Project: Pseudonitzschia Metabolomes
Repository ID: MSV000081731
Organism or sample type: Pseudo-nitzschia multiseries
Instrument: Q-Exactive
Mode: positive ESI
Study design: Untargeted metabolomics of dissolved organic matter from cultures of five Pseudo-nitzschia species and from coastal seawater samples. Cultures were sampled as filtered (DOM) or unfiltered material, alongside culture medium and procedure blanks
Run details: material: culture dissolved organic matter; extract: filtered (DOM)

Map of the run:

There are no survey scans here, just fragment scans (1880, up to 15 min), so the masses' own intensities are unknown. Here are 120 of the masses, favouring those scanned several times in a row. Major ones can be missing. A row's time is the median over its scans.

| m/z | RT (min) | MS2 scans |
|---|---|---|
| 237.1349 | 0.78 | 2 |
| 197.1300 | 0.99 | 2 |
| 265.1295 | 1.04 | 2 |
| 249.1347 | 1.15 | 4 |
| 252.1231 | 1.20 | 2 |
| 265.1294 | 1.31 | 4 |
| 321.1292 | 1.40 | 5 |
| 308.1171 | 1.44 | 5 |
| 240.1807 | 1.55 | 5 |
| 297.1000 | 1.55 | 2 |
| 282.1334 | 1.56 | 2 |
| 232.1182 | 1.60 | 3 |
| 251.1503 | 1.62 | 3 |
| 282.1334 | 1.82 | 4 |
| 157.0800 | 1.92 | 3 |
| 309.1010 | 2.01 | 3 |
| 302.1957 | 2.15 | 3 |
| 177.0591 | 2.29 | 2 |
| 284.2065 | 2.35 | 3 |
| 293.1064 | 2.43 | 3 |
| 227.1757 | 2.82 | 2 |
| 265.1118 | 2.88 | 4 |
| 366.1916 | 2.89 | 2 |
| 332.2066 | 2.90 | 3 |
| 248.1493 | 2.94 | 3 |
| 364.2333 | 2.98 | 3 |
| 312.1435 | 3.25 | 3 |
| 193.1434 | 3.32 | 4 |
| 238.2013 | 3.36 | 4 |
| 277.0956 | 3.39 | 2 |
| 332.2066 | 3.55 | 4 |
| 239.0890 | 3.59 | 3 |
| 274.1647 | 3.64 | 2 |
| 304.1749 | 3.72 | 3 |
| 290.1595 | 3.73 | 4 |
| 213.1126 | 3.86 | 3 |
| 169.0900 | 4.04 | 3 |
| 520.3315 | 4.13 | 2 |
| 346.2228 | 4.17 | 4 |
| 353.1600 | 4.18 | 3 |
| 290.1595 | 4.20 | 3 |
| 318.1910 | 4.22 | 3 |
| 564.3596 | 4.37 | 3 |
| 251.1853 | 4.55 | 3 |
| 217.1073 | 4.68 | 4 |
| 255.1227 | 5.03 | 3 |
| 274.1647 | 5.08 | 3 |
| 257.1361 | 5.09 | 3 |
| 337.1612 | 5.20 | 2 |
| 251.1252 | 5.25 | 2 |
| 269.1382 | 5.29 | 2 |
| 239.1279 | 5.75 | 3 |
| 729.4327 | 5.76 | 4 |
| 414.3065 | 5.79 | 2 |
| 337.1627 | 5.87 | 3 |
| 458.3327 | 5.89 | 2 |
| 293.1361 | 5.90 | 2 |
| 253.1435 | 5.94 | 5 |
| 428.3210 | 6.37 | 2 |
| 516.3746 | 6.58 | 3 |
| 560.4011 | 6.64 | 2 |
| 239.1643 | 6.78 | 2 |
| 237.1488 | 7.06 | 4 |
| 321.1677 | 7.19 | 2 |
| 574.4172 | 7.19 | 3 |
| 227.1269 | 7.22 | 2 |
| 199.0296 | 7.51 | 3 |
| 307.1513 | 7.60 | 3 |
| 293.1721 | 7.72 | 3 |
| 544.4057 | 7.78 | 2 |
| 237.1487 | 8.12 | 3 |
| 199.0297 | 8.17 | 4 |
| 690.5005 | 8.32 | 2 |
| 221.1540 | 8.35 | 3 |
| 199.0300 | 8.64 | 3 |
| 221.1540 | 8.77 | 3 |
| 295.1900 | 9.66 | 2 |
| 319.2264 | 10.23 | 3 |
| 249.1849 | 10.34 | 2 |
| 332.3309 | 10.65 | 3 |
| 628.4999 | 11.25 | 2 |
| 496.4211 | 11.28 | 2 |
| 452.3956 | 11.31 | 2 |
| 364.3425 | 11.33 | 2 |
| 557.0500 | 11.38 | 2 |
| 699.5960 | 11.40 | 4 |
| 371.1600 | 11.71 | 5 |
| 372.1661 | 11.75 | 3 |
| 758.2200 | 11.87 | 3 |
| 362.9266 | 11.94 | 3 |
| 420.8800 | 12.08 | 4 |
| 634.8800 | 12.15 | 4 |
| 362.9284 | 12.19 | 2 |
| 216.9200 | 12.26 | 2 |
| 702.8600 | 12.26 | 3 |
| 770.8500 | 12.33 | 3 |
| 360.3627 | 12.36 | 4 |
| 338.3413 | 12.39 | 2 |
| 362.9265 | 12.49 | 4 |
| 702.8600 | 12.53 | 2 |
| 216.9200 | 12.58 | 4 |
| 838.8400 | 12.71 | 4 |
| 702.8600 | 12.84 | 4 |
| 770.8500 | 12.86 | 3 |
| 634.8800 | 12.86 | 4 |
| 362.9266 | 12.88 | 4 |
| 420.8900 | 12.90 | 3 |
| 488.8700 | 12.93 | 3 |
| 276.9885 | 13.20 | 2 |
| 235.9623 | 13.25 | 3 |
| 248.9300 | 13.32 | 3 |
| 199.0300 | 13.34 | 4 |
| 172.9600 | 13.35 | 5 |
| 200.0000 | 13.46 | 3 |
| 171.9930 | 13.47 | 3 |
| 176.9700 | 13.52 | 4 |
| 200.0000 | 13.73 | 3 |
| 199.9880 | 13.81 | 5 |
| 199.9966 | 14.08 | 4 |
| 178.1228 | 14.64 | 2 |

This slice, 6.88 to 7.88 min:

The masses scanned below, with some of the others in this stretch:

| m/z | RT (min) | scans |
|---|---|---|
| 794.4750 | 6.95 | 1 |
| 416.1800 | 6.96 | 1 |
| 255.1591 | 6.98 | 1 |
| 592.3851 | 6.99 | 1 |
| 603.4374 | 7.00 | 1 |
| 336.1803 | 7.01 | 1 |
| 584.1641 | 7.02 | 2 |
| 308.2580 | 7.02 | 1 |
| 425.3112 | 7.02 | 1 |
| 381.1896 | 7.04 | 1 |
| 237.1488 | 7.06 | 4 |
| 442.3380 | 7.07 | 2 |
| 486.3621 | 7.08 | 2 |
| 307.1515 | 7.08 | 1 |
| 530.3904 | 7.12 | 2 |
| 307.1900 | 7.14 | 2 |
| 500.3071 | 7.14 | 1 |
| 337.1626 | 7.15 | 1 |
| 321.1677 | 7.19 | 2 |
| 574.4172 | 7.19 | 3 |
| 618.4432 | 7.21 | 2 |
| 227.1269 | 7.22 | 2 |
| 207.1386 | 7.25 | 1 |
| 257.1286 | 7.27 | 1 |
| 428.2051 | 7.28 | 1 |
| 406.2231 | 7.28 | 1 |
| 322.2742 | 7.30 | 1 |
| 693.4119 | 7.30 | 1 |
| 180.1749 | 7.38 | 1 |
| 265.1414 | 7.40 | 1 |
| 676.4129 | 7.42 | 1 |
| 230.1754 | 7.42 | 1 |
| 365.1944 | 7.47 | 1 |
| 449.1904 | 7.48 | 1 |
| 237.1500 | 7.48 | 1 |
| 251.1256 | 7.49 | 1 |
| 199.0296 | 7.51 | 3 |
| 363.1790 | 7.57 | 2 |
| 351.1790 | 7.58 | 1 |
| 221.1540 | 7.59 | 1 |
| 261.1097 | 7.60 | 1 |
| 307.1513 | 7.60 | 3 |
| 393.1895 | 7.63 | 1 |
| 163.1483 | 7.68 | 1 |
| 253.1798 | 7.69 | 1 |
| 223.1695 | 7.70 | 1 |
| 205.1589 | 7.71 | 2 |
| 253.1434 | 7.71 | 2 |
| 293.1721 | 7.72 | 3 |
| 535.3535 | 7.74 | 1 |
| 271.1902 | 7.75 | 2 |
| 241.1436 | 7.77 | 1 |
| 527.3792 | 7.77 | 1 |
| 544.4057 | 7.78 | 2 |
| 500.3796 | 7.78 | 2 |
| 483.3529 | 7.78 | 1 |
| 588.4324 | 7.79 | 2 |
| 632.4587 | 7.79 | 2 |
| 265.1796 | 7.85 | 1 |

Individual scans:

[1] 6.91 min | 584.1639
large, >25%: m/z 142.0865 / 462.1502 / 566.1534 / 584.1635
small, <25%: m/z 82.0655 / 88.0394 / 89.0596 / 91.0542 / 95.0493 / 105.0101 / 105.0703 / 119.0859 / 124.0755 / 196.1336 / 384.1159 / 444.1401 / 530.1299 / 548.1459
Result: Ion C33H20F2N7O2+; neutral C33H19F2N7O2, RDBE 27; structure open.
Annotated peaks:
m/z 584.1635 C33H20F2N7O2+ precursor
m/z 566.1534 C33H18F2N7O+ (loss of H2O)
m/z 548.1459 C33H16F2N7+ (loss of 2 H2O)
m/z 105.0101 C2H2FN2O2+

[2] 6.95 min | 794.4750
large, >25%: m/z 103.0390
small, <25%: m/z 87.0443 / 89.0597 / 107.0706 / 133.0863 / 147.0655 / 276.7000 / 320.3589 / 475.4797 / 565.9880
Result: By mass alone: 147.0655 C6H11O4+, 133.0863 C6H13O3+, 107.0706 C4H11O3+, 103.0390 C4H7O3+, 89.0597 C4H9O2+, 87.0443 C4H7O2+.

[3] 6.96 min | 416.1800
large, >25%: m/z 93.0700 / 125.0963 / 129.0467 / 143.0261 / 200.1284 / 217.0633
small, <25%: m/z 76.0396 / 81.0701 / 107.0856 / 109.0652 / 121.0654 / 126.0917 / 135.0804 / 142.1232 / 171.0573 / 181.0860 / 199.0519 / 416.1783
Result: By mass alone: 142.1232 C8H16NO+, 135.0804 C9H11O+, 126.0917 C7H12NO+, 125.0963 C8H13O+, 109.0652 C7H9O+, 107.0856 C8H11+, 93.0700 C7H9+, 81.0701 C6H9+, 76.0396 C2H6NO2+.

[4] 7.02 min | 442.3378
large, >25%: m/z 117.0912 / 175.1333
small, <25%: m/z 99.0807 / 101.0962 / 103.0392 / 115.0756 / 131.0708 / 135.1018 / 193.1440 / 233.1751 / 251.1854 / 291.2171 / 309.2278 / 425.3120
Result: Likely PPG (7), CC(O)COC(C)COC(C)COC(C)COC(C)COC(C)COC(C)CO (C21H44O8, [M+NH4]+). Class: Organooxygen compounds.
Candidates for C21H44O8 [M+NH4]+, with the chance of each:
PPG (7), CC(O)COC(C)COC(C)COC(C)COC(C)COC(C)COC(C)CO: 0.76
CC(O)COCC(C)OCC(C)OCC(C)OCC(C)OCC(C)OCC(C)O: 0.04
other: 0.20
Annotated peaks:
m/z 425.3120 C21H45O8+ (loss of NH3)
m/z 251.1854 C12H27O5+ (loss of C9H21NO3)
m/z 233.1751 C12H25O4+
m/z 175.1333 C9H19O3+
m/z 117.0912 C6H13O2+
m/z 115.0756 C6H11O2+

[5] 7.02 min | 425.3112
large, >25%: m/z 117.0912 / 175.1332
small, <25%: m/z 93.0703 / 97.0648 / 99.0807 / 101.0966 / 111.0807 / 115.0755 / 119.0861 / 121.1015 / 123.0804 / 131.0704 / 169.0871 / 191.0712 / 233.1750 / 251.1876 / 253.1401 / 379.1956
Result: Appears at about the same time as scan 4, and the two masses fit one molecule, C21H44O8, as [M+NH4]+ there and [M+H]+ here. Tentatively PPG (7), CC(O)COC(C)COC(C)COC(C)COC(C)COC(C)COC(C)CO (C21H44O8, [M+H]+).
Candidates for C21H44O8 [M+H]+, with the chance of each:
PPG (7), CC(O)COC(C)COC(C)COC(C)COC(C)COC(C)COC(C)CO: 0.68
CC(O)COCC(C)OCC(C)OCC(C)OCC(C)OCC(C)OCC(C)O: 0.07
OCCCOCCCOCCCOCCCOCCCOCCCOCCCO: 0.06
other: 0.19
Annotated peaks:
m/z 233.1750 C12H25O4+ (loss of C9H20O4)
m/z 175.1332 C9H19O3+
m/z 117.0912 C6H13O2+
m/z 115.0755 C6H11O2+

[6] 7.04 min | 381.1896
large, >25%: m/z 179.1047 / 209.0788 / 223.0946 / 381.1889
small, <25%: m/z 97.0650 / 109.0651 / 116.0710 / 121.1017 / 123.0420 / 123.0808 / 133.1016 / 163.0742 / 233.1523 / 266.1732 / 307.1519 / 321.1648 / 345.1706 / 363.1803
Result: By mass alone: 133.1016 C10H13+, 123.0808 C8H11O+, 121.1017 C9H13+, 116.0710 C5H10NO2+, 109.0651 C7H9O+, 97.0650 C6H9O+.

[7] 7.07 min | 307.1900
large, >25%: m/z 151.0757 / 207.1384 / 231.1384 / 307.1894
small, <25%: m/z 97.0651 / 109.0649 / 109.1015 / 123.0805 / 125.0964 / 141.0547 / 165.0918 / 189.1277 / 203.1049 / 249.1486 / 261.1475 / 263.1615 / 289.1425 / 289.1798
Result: Composition C18H27O4+; not identified further. A better scan would help confirm this.
Annotated peaks:
m/z 307.1894 C18H27O4+ precursor
m/z 289.1798 C18H25O3+ (loss of H2O)
m/z 249.1486 C15H21O3+ (loss of C3H6O)
m/z 231.1384 C15H19O2+ (loss of C3H8O2)
m/z 207.1384 C13H19O2+ (loss of C5H8O2)
m/z 189.1277 C13H17O+ (loss of C5H10O3)
m/z 165.0918 C10H13O2+ (loss of C8H14O2)
m/z 151.0757 C9H11O2+ (loss of C9H16O2)
m/z 141.0547 C7H9O3+ (loss of C11H18O)
m/z 125.0964 C8H13O+ (loss of C10H14O3)
m/z 123.0805 C8H11O+ (loss of C10H16O3)
m/z 109.1015 C8H13+ (loss of C10H14O4)
m/z 109.0649 C7H9O+ (loss of C11H18O3)
m/z 97.0651 C6H9O+

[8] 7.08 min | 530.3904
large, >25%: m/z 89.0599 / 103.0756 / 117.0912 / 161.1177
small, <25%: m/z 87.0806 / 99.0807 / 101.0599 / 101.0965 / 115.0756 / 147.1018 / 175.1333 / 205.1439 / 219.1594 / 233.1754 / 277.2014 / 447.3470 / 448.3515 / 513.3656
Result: Ion C25H56NO10+, likely [M+NH4]+ of C25H52O10; structure open. Class: Organooxygen compounds.
Annotated peaks:
m/z 513.3656 C25H53O10+ (loss of NH3)
m/z 277.2014 C14H29O5+
m/z 233.1754 C12H25O4+
m/z 219.1594 C11H23O4+
m/z 205.1439 C10H21O4+
m/z 175.1333 C9H19O3+
m/z 161.1177 C8H17O3+
m/z 147.1018 C7H15O3+
m/z 117.0912 C6H13O2+
m/z 115.0756 C6H11O2+
m/z 103.0756 C5H11O2+
m/z 101.0965 C6H13O+
m/z 101.0599 C5H9O2+
m/z 99.0807 C6H11O+
m/z 89.0599 C4H9O2+
m/z 87.0806 C5H11O+

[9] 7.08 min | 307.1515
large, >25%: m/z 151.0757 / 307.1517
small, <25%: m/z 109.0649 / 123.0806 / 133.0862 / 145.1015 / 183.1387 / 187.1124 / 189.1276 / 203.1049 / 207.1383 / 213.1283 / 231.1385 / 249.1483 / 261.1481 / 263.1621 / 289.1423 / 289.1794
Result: Ion formula probably C15H24NaO5+.
Annotated peaks:
m/z 307.1517 C15H24NaO5+ precursor
m/z 289.1423 C15H22NaO4+ (loss of H2O)
m/z 263.1621 C14H24NaO3+ (loss of CO2)
m/z 249.1483 C15H21O3+
m/z 231.1385 C15H19O2+
m/z 213.1283 C15H17O+
m/z 207.1383 C13H19O2+ (loss of C2H5NaO3)
m/z 203.1049 C11H16NaO2+ (loss of C4H8O3)
m/z 189.1276 C13H17O+
m/z 187.1124 C13H15O+
m/z 183.1387 C11H19O2+ (loss of C4H5NaO3)
m/z 151.0757 C9H11O2+ (loss of C6H13NaO3)
m/z 145.1015 C11H13+
m/z 133.0862 C6H13O3+ (loss of C9H11NaO2)
m/z 123.0806 C8H11O+ (loss of C7H13NaO4)
m/z 109.0649 C7H9O+ (loss of C8H15NaO4)

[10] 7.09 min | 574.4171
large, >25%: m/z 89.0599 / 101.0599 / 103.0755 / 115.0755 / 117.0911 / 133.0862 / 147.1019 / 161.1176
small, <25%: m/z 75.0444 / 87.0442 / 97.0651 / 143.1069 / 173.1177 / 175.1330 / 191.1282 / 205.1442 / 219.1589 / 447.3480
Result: Ion C27H60NO11+, likely [M+NH4]+ of C27H56O11; structure open. Class: Organooxygen compounds.
Annotated peaks:
m/z 219.1589 C11H23O4+
m/z 205.1442 C10H21O4+
m/z 191.1282 C9H19O4+
m/z 175.1330 C9H19O3+
m/z 173.1177 C9H17O3+
m/z 161.1176 C8H17O3+
m/z 147.1019 C7H15O3+
m/z 143.1069 C8H15O2+
m/z 133.0862 C6H13O3+
m/z 117.0911 C6H13O2+
m/z 115.0755 C6H11O2+
m/z 103.0755 C5H11O2+
m/z 101.0599 C5H9O2+
m/z 97.0651 C6H9O+
m/z 89.0599 C4H9O2+
m/z 87.0442 C4H7O2+
m/z 75.0444 C3H7O2+

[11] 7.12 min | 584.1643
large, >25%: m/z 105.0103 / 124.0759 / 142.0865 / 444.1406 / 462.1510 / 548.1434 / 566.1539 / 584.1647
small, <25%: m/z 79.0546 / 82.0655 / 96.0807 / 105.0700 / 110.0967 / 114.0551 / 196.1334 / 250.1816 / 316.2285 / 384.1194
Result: Precursor loses H2O to 566.1539, 2 H2O to 548.1434. By mass alone: 142.0865 C7H12NO2+, 124.0759 C7H10NO+, 114.0551 C5H8NO2+, 110.0967 C7H12N+, 105.0700 C8H9+, 96.0807 C6H10N+, 82.0655 C5H8N+, 79.0546 C6H7+.

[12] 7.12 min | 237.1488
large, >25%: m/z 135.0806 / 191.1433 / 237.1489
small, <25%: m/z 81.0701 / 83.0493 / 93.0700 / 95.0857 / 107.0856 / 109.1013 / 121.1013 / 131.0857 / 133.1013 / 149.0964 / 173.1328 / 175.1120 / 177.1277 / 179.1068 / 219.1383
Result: Ion C14H21O3+, likely [M+H]+ of C14H20O3; structure open.
Annotated peaks:
m/z 237.1489 C14H21O3+ precursor
m/z 219.1383 C14H19O2+ (loss of H2O)
m/z 191.1433 C13H19O+ (loss of CH2O2)
m/z 179.1068 C11H15O2+ (loss of C3H6O)
m/z 177.1277 C12H17O+ (loss of C2H4O2)
m/z 175.1120 C12H15O+ (loss of C2H6O2)
m/z 173.1328 C13H17+ (loss of CH2O2 + H2O)
m/z 149.0964 C10H13O+ (loss of C4H8O2)
m/z 135.0806 C9H11O+ (loss of C5H10O2)
m/z 133.1013 C10H13+ (loss of C4H8O3)
m/z 131.0857 C10H11+ (loss of C4H10O3)
m/z 121.1013 C9H13+ (loss of C5H8O3)
m/z 109.1013 C8H13+ (loss of C6H8O3)
m/z 107.0856 C8H11+ (loss of C6H10O3)
m/z 95.0857 C7H11+ (loss of C7H10O3)
m/z 93.0700 C7H9+ (loss of C7H12O3)
m/z 83.0493 C5H7O+ (loss of C9H14O2)
m/z 81.0701 C6H9+ (loss of C8H12O3)

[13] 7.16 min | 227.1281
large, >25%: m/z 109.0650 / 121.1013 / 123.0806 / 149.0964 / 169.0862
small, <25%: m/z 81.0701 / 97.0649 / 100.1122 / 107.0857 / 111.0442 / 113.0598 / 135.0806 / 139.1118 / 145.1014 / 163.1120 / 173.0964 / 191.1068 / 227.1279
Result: Composition C12H19O4+; not identified further. May be an in-source fragment.
Annotated peaks:
m/z 227.1279 C12H19O4+ precursor
m/z 191.1068 C12H15O2+ (loss of 2 H2O)
m/z 173.0964 C12H13O+ (loss of 3 H2O)
m/z 169.0862 C9H13O3+ (loss of C3H6O)
m/z 163.1120 C11H15O+ (loss of CH2O2 + H2O)
m/z 149.0964 C10H13O+ (loss of C2H6O3)
m/z 145.1014 C11H13+
m/z 139.1118 C9H15O+ (loss of C3H4O3)
m/z 135.0806 C9H11O+ (loss of C3H8O3)
m/z 123.0806 C8H11O+ (loss of C4H8O3)
m/z 121.1013 C9H13+ (loss of C3H6O4)
m/z 113.0598 C6H9O2+ (loss of C6H10O2)
m/z 111.0442 C6H7O2+ (loss of C6H12O2)
m/z 109.0650 C7H9O+ (loss of C5H10O3)
m/z 107.0857 C8H11+ (loss of C4H8O4)
m/z 97.0649 C6H9O+ (loss of C6H10O3)
m/z 81.0701 C6H9+ (loss of C6H10O4)

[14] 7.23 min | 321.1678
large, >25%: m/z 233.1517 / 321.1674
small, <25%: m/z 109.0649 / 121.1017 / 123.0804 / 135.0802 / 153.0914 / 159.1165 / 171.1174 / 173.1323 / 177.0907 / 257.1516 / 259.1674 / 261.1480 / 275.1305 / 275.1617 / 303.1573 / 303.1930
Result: Ion C16H26NaO5+, likely [M+Na]+ of C16H26O5; structure open.
Candidates for C16H26O5 [M+Na]+, with the chance of each:
CC1CCC2(C)C(C)C(O)OC3OC4(C)CCC1C32OO4: 0.13
CC1CCC2C(C)C(O)OC3OC4(C)CCC1C32COO4: 0.07
CC1CCC2C(C)C(O)OC3OC4(C)CCCC1C32OO4: 0.03
other: 0.77
Annotated peaks:
m/z 321.1674 C16H26NaO5+ precursor
m/z 303.1573 C16H24NaO4+ (loss of H2O)
m/z 275.1617 C15H24NaO3+ (loss of CH2O2)
m/z 259.1674 C15H24NaO2+ (loss of CH2O3)
m/z 233.1517 C13H22NaO2+ (loss of C3H4O3)
m/z 173.1323 C13H17+
m/z 171.1174 C13H15+
m/z 123.0804 C8H11O+ (loss of C8H15NaO4)
m/z 109.0649 C7H9O+

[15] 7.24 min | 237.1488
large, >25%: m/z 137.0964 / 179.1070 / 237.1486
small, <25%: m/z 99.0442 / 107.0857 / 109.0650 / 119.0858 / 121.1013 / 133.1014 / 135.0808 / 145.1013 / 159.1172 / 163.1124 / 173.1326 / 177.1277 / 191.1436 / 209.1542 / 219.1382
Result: Ion C14H21O3+, likely [M+H]+ of C14H20O3; structure open.
Annotated peaks:
m/z 237.1486 C14H21O3+ precursor
m/z 219.1382 C14H19O2+ (loss of H2O)
m/z 209.1542 C13H21O2+ (loss of CO)
m/z 191.1436 C13H19O+ (loss of CH2O2)
m/z 179.1070 C11H15O2+ (loss of C3H6O)
m/z 177.1277 C12H17O+ (loss of C2H4O2)
m/z 173.1326 C13H17+ (loss of CH2O2 + H2O)
m/z 163.1124 C11H15O+ (loss of C3H6O2)
m/z 159.1172 C12H15+ (loss of C2H6O3)
m/z 145.1013 C11H13+ (loss of C3H8O3)
m/z 137.0964 C9H13O+ (loss of C5H8O2)
m/z 135.0808 C9H11O+ (loss of C5H10O2)
m/z 133.1014 C10H13+ (loss of C4H8O3)
m/z 121.1013 C9H13+ (loss of C5H8O3)
m/z 119.0858 C9H11+ (loss of C5H10O3)
m/z 109.0650 C7H9O+ (loss of C7H12O2)
m/z 107.0857 C8H11+ (loss of C6H10O3)
m/z 99.0442 C5H7O2+ (loss of C9H14O)

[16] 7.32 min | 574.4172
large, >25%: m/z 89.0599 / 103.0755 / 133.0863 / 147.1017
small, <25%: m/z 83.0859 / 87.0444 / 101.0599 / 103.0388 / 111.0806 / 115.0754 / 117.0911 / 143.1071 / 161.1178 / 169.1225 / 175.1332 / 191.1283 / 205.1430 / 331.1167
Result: Ion C27H60NO11+, likely [M+NH4]+ of C27H56O11; structure open. Class: Organooxygen compounds.
Annotated peaks:
m/z 205.1430 C10H21O4+
m/z 191.1283 C9H19O4+
m/z 175.1332 C9H19O3+
m/z 169.1225 C10H17O2+
m/z 161.1178 C8H17O3+
m/z 147.1017 C7H15O3+
m/z 143.1071 C8H15O2+
m/z 133.0863 C6H13O3+
m/z 117.0911 C6H13O2+
m/z 115.0754 C6H11O2+
m/z 111.0806 C7H11O+
m/z 103.0755 C5H11O2+
m/z 103.0388 C4H7O3+
m/z 101.0599 C5H9O2+
m/z 89.0599 C4H9O2+
m/z 87.0444 C4H7O2+
m/z 83.0859 C6H11+

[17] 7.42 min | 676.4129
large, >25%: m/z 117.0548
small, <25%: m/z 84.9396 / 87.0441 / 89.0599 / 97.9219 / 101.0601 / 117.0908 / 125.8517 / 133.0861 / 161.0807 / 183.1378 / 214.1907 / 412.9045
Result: By mass alone: 133.0861 C6H13O3+, 117.0548 C5H9O3+, 89.0599 C4H9O2+. Tentative formulas, best first: C30H62NO15+ 0.48.

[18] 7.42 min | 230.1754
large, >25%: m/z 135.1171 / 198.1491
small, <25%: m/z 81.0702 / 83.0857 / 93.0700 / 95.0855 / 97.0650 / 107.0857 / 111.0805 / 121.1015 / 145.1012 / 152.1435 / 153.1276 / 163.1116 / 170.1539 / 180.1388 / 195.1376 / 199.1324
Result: Ion C12H24NO3+, likely [M+H]+ of C12H23NO3; structure open. Class: Fatty Acyls.
Annotated peaks:
m/z 198.1491 C11H20NO2+ (loss of CH4O)
m/z 170.1539 C10H20NO+ (loss of C2H4O2)
m/z 163.1116 C11H15O+
m/z 153.1276 C10H17O+ (loss of C2H7NO2)
m/z 152.1435 C10H18N+ (loss of C2H6O3)
m/z 135.1171 C10H15+
m/z 107.0857 C8H11+
m/z 97.0650 C6H9O+ (loss of C6H15NO2)
m/z 95.0855 C7H11+ (loss of C5H13NO3)
m/z 93.0700 C7H9+
m/z 81.0702 C6H9+ (loss of C6H15NO3)

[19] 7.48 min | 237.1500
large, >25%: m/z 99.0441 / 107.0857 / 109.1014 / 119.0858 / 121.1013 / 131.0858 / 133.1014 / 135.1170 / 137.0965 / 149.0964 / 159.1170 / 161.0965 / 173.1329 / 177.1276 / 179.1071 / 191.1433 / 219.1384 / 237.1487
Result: Composition C14H21O3+; not identified further.
Annotated peaks:
m/z 237.1487 C14H21O3+ precursor
m/z 219.1384 C14H19O2+ (loss of H2O)
m/z 191.1433 C13H19O+ (loss of CH2O2)
m/z 179.1071 C11H15O2+ (loss of C3H6O)
m/z 177.1276 C12H17O+ (loss of C2H4O2)
m/z 173.1329 C13H17+ (loss of CH2O2 + H2O)
m/z 161.0965 C11H13O+ (loss of C3H8O2)
m/z 159.1170 C12H15+ (loss of C2H6O3)
m/z 149.0964 C10H13O+ (loss of C4H8O2)
m/z 137.0965 C9H13O+ (loss of C5H8O2)
m/z 135.1170 C10H15+ (loss of C4H6O3)
m/z 133.1014 C10H13+ (loss of C4H8O3)
m/z 131.0858 C10H11+ (loss of C4H10O3)
m/z 121.1013 C9H13+ (loss of C5H8O3)
m/z 119.0858 C9H11+ (loss of C5H10O3)
m/z 109.1014 C8H13+ (loss of C6H8O3)
m/z 107.0857 C8H11+ (loss of C6H10O3)
m/z 99.0441 C5H7O2+ (loss of C9H14O)

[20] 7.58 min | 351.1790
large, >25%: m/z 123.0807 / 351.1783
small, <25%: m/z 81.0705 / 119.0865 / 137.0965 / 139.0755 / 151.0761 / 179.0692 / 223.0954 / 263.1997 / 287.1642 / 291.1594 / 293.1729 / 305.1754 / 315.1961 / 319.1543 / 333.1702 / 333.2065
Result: Ion formula probably C19H27O6+. A better scan would help confirm this.
Annotated peaks:
m/z 351.1783 C19H27O6+ precursor
m/z 333.1702 C19H25O5+ (loss of H2O)
m/z 319.1543 C18H23O5+ (loss of CH4O)
m/z 305.1754 C18H25O4+ (loss of CH2O2)
m/z 291.1594 C17H23O4+ (loss of C2H4O2)
m/z 287.1642 C18H23O3+ (loss of CH2O2 + H2O)
m/z 263.1997 C17H27O2+ (loss of C2O4)
m/z 151.0761 C9H11O2+
m/z 139.0755 C8H11O2+
m/z 137.0965 C9H13O+
m/z 123.0807 C8H11O+
m/z 119.0865 C9H11+
m/z 81.0705 C6H9+

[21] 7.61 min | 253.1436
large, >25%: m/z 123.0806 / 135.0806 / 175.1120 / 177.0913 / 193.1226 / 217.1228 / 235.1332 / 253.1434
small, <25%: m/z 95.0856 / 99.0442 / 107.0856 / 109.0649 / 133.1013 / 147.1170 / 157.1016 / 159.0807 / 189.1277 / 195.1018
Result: Level 3: related to the [M+H-H2O]+ ion of artemisinin, CC1CCC2C(C)C(=O)OC3OC4(C)CCC1C32OO4, with -C (-12.0000 Da). That gives C14H21O4+. The link is tentative.
Annotated peaks:
m/z 253.1434 C14H21O4+ precursor
m/z 235.1332 C14H19O3+ (loss of H2O)
m/z 217.1228 C14H17O2+ (loss of 2 H2O)
m/z 195.1018 C11H15O3+ (loss of C3H6O)
m/z 193.1226 C12H17O2+ (loss of C2H4O2)
m/z 189.1277 C13H17O+ (loss of CH2O2 + H2O)
m/z 177.0913 C11H13O2+ (loss of C3H8O2)
m/z 175.1120 C12H15O+ (loss of C2H6O3)
m/z 159.0807 C11H11O+
m/z 147.1170 C11H15+ (loss of C3H6O4)
m/z 135.0806 C9H11O+ (loss of C5H10O3)
m/z 133.1013 C10H13+ (loss of C4H8O4)
m/z 123.0806 C8H11O+ (loss of C6H10O3)
m/z 109.0649 C7H9O+ (loss of C7H12O3)
m/z 107.0856 C8H11+ (loss of C6H10O4)
m/z 99.0442 C5H7O2+ (loss of C9H14O2)
m/z 95.0856 C7H11+ (loss of C7H10O4)

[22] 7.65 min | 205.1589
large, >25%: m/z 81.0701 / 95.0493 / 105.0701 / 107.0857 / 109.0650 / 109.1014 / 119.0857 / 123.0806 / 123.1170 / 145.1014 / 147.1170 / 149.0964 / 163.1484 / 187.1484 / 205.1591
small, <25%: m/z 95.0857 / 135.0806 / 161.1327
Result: Composition C14H21O+; not identified further.
Annotated peaks:
m/z 205.1591 C14H21O+ precursor
m/z 187.1484 C14H19+ (loss of H2O)
m/z 163.1484 C12H19+ (loss of C2H2O)
m/z 161.1327 C12H17+ (loss of C2H4O)
m/z 149.0964 C10H13O+ (loss of C4H8)
m/z 147.1170 C11H15+ (loss of C3H6O)
m/z 145.1014 C11H13+ (loss of C3H8O)
m/z 135.0806 C9H11O+ (loss of C5H10)
m/z 123.1170 C9H15+ (loss of C5H6O)
m/z 123.0806 C8H11O+ (loss of C6H10)
m/z 119.0857 C9H11+ (loss of C5H10O)
m/z 109.1014 C8H13+ (loss of C6H8O)
m/z 109.0650 C7H9O+ (loss of C7H12)
m/z 107.0857 C8H11+ (loss of C6H10O)
m/z 105.0701 C8H9+ (loss of C6H12O)
m/z 95.0857 C7H11+ (loss of C7H10O)
m/z 95.0493 C6H7O+ (loss of C8H14)
m/z 81.0701 C6H9+ (loss of C8H12O)

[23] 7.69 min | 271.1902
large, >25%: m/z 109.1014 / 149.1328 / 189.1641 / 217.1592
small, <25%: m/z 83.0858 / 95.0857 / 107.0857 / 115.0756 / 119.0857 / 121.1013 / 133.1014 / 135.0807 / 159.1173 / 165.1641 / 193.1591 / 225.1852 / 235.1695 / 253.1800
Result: Ion C15H27O4+, likely [M+H]+ of C15H26O4; structure open.
Annotated peaks:
m/z 253.1800 C15H25O3+ (loss of H2O)
m/z 235.1695 C15H23O2+ (loss of 2 H2O)
m/z 225.1852 C14H25O2+ (loss of CH2O2)
m/z 217.1592 C15H21O+ (loss of 3 H2O)
m/z 193.1591 C13H21O+ (loss of C2H6O3)
m/z 189.1641 C14H21+
m/z 165.1641 C12H21+ (loss of C3H6O4)
m/z 159.1173 C12H15+
m/z 149.1328 C11H17+ (loss of C4H10O4)
m/z 135.0807 C9H11O+
m/z 133.1014 C10H13+
m/z 121.1013 C9H13+ (loss of C6H14O4)
m/z 119.0857 C9H11+
m/z 115.0756 C6H11O2+ (loss of C9H16O2)
m/z 109.1014 C8H13+ (loss of C7H14O4)
m/z 107.0857 C8H11+ (loss of C7H16O4)
m/z 95.0857 C7H11+ (loss of C8H16O4)
m/z 83.0858 C6H11+ (loss of C9H16O4)

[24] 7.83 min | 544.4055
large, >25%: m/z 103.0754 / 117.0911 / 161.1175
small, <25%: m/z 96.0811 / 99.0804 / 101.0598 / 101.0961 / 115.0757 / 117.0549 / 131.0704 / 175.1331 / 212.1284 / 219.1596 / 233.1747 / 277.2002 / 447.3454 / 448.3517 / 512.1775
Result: Ion C26H58NO10+, likely [M+NH4]+ of C26H54O10; structure open.
Candidates for C26H54O10 [M+NH4]+, with the chance of each:
CC(O)COC(C)COC(C)COC(C)COC(C)COC(C)COC(C)COC(C)COCCO (in silico): 0.13
CC(CO)OCC(C)OCC(C)OCC(C)OCC(C)OCC(C)OCC(C)OCC(C)OCCO (in silico): 0.08
other: 0.79
Annotated peaks:
m/z 277.2002 C14H29O5+
m/z 233.1747 C12H25O4+
m/z 219.1596 C11H23O4+
m/z 212.1284 C11H18NO3+
m/z 175.1331 C9H19O3+
m/z 161.1175 C8H17O3+
m/z 131.0704 C6H11O3+
m/z 117.0911 C6H13O2+
m/z 115.0757 C6H11O2+
m/z 103.0754 C5H11O2+
m/z 101.0961 C6H13O+
m/z 101.0598 C5H9O2+

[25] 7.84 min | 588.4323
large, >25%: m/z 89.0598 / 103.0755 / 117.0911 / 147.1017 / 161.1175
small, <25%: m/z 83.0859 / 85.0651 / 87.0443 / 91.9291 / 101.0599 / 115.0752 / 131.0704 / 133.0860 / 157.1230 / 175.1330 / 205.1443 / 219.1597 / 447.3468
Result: Ion C28H62NO11+, likely [M+NH4]+ of C28H58O11; structure open. Class: Organooxygen compounds.
Annotated peaks:
m/z 219.1597 C11H23O4+
m/z 205.1443 C10H21O4+
m/z 175.1330 C9H19O3+
m/z 161.1175 C8H17O3+
m/z 147.1017 C7H15O3+
m/z 133.0860 C6H13O3+
m/z 117.0911 C6H13O2+
m/z 115.0752 C6H11O2+
m/z 103.0755 C5H11O2+
m/z 101.0599 C5H9O2+
m/z 89.0598 C4H9O2+
m/z 87.0443 C4H7O2+

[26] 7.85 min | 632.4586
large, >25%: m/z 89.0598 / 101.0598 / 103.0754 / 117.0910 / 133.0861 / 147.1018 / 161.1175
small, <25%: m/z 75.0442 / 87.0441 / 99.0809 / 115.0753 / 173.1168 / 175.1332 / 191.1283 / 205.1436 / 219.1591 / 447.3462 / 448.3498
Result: Ion C30H66NO12+, likely [M+NH4]+ of C30H62O12; structure open.
Annotated peaks:
m/z 219.1591 C11H23O4+
m/z 205.1436 C10H21O4+
m/z 191.1283 C9H19O4+
m/z 175.1332 C9H19O3+
m/z 173.1168 C9H17O3+
m/z 161.1175 C8H17O3+
m/z 147.1018 C7H15O3+
m/z 133.0861 C6H13O3+
m/z 117.0910 C6H13O2+
m/z 115.0753 C6H11O2+
m/z 103.0754 C5H11O2+
m/z 101.0598 C5H9O2+
m/z 99.0809 C6H11O+
m/z 89.0598 C4H9O2+
m/z 87.0441 C4H7O2+
m/z 75.0442 C3H7O2+

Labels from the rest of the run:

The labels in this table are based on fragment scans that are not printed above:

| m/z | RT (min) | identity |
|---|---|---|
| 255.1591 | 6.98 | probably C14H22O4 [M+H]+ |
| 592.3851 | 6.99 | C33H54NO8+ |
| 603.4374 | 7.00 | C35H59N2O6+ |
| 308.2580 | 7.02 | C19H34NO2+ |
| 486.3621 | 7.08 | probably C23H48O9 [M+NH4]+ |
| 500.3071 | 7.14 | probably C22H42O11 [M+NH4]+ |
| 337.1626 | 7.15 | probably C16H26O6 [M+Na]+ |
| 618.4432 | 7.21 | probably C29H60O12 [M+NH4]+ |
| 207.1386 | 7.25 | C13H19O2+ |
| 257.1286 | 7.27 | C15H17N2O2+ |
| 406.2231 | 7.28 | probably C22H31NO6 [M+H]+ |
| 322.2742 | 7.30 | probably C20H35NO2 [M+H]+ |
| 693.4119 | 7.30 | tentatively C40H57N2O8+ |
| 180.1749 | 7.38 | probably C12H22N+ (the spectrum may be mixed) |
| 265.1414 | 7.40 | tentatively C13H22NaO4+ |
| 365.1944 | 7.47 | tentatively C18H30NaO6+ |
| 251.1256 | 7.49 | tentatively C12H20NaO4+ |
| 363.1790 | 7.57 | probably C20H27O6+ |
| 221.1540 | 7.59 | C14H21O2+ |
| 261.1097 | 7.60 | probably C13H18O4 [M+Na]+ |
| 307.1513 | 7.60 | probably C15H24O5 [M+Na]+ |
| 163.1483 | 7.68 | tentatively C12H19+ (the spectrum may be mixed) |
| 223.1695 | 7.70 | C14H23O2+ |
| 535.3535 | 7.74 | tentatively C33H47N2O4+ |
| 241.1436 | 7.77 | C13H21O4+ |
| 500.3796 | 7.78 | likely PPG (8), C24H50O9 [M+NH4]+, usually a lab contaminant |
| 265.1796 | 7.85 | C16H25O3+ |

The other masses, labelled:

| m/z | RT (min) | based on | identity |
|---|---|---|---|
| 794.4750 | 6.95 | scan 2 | unknown |
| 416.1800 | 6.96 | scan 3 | unknown |
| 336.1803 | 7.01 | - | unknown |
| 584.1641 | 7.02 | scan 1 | C33H20F2N7O2+ |
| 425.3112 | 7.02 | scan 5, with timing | probably [M+H]+ of the molecule that gives 442.3380 (likely PPG (7)), usually a lab contaminant |
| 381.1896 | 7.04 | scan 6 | unknown |
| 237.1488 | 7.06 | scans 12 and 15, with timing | probably [M+H-H2O]+ of the molecule that gives 255.1591 (C14H22O4) |
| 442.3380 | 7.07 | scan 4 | likely PPG (7), C21H44O8 [M+NH4]+, usually a lab contaminant |
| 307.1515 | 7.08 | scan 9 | tentatively C15H24NaO5+ |
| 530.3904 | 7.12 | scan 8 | probably C25H52O10 [M+NH4]+ |
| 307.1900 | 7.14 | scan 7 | probably C18H27O4+ |
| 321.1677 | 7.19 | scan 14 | probably C16H26O5 [M+Na]+ |
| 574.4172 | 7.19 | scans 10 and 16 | probably C27H56O11 [M+NH4]+ |
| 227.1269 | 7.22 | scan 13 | C12H19O4+ |
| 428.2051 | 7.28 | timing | probably [M+Na]+ of the molecule that gives 406.2231 (C22H31NO6) |
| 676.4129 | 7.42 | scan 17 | unknown |
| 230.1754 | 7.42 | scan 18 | probably C12H23NO3 [M+H]+ |
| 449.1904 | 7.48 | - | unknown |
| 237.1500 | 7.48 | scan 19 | C14H21O3+ |
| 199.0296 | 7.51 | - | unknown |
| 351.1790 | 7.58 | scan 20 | tentatively C19H27O6+ |
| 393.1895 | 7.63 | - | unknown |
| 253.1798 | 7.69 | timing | probably [M+H-H2O]+ of the molecule that gives 271.1902 (C15H26O4) |
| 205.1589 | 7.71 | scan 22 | C14H21O+ |
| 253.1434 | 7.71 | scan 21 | C14H21O4+ |
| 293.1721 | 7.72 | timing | probably [M+Na]+ of the molecule that gives 271.1902 (C15H26O4) |
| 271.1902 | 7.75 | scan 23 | probably C15H26O4 [M+H]+ |
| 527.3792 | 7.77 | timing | probably [M+H]+ of the molecule that gives 544.4057 (C26H54O10), in a PEG-type series, so probably a contaminant |
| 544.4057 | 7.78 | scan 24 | probably C26H54O10 [M+NH4]+, in a PEG-type series, so probably a contaminant |
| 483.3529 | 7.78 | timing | probably [M+H]+ of the molecule that gives 500.3796 (likely PPG (8)), usually a lab contaminant |
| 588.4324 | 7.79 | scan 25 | probably C28H58O11 [M+NH4]+, in a PEG-type series, so probably a contaminant |
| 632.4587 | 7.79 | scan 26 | probably C30H62O12 [M+NH4]+, in a PEG-type series, so probably a contaminant |

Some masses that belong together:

- At 6.98 min, 2 masses probably come from one molecule, C14H22O4: 255.1591 [M+H]+ and 237.1488 [M+H-H2O]+.
- At 7.07 min, 2 masses probably come from one molecule, likely PPG (7) (C21H44O8), usually a lab contaminant: 442.3380 [M+NH4]+ and 425.3112 [M+H]+.
- At 7.28 min, 2 masses probably come from one molecule, C22H31NO6: 406.2231 [M+H]+ and 428.2051 [M+Na]+.
- At 7.75 min, 3 masses probably come from one molecule, C15H26O4: 271.1902 [M+H]+, 293.1721 [M+Na]+ and 253.1798 [M+H-H2O]+.
- At 7.78 min, 2 masses probably come from one molecule, C26H54O10, in a PEG-type series, so probably a contaminant: 544.4057 [M+NH4]+ and 527.3792 [M+H]+.
- At 7.78 min, 2 masses probably come from one molecule, likely PPG (8) (C24H50O9), usually a lab contaminant: 500.3796 [M+NH4]+ and 483.3529 [M+H]+.